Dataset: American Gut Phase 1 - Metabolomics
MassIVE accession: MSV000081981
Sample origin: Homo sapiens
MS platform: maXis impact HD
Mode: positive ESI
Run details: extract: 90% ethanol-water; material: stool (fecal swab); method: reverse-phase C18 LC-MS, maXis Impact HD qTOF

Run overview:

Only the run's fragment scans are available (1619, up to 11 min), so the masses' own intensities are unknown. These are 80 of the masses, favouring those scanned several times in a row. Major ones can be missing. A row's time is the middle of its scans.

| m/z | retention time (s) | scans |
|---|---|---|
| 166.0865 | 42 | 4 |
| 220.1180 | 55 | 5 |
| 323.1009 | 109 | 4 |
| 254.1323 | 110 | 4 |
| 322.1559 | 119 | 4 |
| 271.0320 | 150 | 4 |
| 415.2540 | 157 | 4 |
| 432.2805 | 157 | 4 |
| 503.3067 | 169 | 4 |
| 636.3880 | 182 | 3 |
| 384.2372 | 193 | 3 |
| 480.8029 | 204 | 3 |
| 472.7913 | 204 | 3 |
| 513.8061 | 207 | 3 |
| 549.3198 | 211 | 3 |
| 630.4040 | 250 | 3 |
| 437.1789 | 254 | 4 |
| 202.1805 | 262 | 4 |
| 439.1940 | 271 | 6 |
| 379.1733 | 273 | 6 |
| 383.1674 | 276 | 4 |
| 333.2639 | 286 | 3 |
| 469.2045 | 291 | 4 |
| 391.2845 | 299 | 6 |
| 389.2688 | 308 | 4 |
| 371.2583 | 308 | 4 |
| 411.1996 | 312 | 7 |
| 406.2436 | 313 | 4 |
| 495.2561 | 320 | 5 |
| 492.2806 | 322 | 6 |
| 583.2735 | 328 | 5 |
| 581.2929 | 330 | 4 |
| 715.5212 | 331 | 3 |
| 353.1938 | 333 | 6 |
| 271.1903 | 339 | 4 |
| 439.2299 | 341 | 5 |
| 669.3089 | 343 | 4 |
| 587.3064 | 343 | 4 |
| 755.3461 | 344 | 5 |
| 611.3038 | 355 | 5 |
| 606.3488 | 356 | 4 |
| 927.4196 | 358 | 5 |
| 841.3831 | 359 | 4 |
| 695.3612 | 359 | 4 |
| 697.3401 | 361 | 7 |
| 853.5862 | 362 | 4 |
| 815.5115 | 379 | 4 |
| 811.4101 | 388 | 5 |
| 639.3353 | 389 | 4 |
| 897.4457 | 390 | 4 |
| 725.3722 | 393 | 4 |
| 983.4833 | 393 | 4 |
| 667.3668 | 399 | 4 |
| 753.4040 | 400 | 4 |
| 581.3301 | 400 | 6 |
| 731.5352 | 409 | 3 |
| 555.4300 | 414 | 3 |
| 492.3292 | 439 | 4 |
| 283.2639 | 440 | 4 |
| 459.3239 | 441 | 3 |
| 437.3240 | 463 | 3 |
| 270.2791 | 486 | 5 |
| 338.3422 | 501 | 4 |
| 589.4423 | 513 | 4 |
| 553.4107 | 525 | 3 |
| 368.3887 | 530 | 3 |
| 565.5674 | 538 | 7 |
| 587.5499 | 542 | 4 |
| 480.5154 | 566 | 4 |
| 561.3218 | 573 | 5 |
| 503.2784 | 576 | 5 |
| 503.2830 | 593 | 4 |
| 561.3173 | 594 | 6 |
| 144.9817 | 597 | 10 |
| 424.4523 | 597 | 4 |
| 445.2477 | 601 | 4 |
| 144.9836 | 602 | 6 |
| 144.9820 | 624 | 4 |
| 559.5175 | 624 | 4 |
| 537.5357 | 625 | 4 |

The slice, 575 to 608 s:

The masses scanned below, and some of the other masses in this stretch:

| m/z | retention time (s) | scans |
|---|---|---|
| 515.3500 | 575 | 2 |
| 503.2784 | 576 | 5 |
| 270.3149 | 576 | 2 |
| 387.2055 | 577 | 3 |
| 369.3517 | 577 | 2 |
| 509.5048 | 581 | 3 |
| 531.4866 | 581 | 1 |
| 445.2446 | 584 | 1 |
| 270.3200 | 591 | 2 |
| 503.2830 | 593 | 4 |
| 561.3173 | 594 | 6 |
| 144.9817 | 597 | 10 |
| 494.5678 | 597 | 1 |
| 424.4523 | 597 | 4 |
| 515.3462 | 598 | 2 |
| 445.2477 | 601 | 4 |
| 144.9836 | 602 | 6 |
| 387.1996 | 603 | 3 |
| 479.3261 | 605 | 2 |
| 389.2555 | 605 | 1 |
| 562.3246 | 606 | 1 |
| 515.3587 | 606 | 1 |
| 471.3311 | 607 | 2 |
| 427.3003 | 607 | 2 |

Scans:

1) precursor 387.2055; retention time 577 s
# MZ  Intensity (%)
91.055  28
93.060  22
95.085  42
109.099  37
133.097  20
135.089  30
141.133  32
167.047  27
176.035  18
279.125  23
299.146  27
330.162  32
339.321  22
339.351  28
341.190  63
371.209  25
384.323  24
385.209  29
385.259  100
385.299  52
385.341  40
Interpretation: Small ions: 95.085 C7H11+, 91.055 C7H7+. Commonly read as 91.055 (benzyl or tropylium), though other structures fit.

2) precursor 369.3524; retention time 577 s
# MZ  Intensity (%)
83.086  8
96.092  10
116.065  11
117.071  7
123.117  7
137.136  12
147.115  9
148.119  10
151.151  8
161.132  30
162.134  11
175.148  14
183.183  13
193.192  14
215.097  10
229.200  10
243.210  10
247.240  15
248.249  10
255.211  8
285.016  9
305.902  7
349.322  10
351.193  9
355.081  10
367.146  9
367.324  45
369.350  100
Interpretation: The ion is C27H45+. This scan alone may not settle the call.

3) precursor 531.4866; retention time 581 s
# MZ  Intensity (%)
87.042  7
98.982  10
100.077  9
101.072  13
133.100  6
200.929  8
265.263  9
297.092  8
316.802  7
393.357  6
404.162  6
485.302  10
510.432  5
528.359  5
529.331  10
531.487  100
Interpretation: The ion is C32H64N2NaO2+. This ion alone may not settle the call.

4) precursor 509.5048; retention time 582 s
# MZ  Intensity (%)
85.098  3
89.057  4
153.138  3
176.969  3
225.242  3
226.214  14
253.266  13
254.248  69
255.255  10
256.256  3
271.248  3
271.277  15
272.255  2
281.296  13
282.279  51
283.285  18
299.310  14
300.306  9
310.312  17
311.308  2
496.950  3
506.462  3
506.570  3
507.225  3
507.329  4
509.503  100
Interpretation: Ion formula probably C32H65N2O2+. This scan alone may not settle the call. Confidence 0.77.
Ranked candidates for C32H64N2O2 [M+H]+: N-[2-(tetradecanoylamino)ethyl]hexadecanamide, CCCCCCCCCCCCCCCC(=O)NCCNC(=O)CCCCCCCCCCCCC, p=0.11; N-[4-(tetradecanoylamino)butyl]tetradecanamide, CCCCCCCCCCCCCC(=O)NCCCCNC(=O)CCCCCCCCCCCCC, p=0.03; none of these, p=0.86
Peak assignments: m/z 254.248 C16H32NO+; m/z 281.296 C18H37N2+; m/z 282.279 C18H36NO+; m/z 509.503 C32H65N2O2+ precursor

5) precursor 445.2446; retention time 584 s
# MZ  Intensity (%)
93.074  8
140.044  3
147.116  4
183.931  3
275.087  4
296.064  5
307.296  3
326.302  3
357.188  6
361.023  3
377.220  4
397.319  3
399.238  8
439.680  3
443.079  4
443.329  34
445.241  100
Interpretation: Neutral losses: CH2O2 to 399.238. Small ions: 147.116 C11H15+.

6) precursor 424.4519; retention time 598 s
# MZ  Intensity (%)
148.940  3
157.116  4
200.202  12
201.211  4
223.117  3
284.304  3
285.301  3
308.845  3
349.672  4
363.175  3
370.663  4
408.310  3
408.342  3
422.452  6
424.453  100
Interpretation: Ion formula probably C28H58NO+. This scan alone may not settle the call.

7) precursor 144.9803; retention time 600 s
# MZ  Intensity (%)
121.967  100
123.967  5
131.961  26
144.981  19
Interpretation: Reads as inorganic or metal-containing ion. Confidence 0.80.

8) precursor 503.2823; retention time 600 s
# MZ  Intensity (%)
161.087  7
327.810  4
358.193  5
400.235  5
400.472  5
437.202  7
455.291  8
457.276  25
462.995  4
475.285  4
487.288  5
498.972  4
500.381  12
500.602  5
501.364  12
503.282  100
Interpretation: Neutral losses: CO to 475.285, CH2O2 to 457.276.

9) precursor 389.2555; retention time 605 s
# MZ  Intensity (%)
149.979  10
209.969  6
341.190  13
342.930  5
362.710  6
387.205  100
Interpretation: Ion formula probably C24H34N2NaO+. Some main peaks are unassigned, so the spectrum may be mixed.

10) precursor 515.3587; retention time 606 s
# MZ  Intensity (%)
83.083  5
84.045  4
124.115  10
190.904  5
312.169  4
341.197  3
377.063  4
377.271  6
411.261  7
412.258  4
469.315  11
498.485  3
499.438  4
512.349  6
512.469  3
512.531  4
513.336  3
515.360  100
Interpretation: Neutral losses: C2H6O to 469.315. Small ions: 84.045 C4H6NO+. Commonly read as 84.045 (glutamate or glutamine fragment), though other structures fit.

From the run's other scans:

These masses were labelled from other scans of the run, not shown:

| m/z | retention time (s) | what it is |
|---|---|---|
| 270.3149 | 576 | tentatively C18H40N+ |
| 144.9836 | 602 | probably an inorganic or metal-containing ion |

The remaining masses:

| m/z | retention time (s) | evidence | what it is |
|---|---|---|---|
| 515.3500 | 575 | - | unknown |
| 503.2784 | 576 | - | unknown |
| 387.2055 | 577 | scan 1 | unknown |
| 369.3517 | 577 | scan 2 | probably C27H45+ |
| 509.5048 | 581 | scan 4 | tentatively C32H65N2O2+ |
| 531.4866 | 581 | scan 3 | probably C32H64N2NaO2+ |
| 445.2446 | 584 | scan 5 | unknown |
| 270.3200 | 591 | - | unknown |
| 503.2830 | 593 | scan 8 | unknown |
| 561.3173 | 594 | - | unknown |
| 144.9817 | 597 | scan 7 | probably an inorganic or metal-containing ion |
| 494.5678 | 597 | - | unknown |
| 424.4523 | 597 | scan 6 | tentatively C28H58NO+ |
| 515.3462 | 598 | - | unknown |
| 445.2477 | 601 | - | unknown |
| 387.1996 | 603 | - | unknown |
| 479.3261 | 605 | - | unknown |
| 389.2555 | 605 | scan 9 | tentatively C24H34N2NaO+ (the spectrum may be mixed) |
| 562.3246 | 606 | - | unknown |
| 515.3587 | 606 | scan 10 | unknown |
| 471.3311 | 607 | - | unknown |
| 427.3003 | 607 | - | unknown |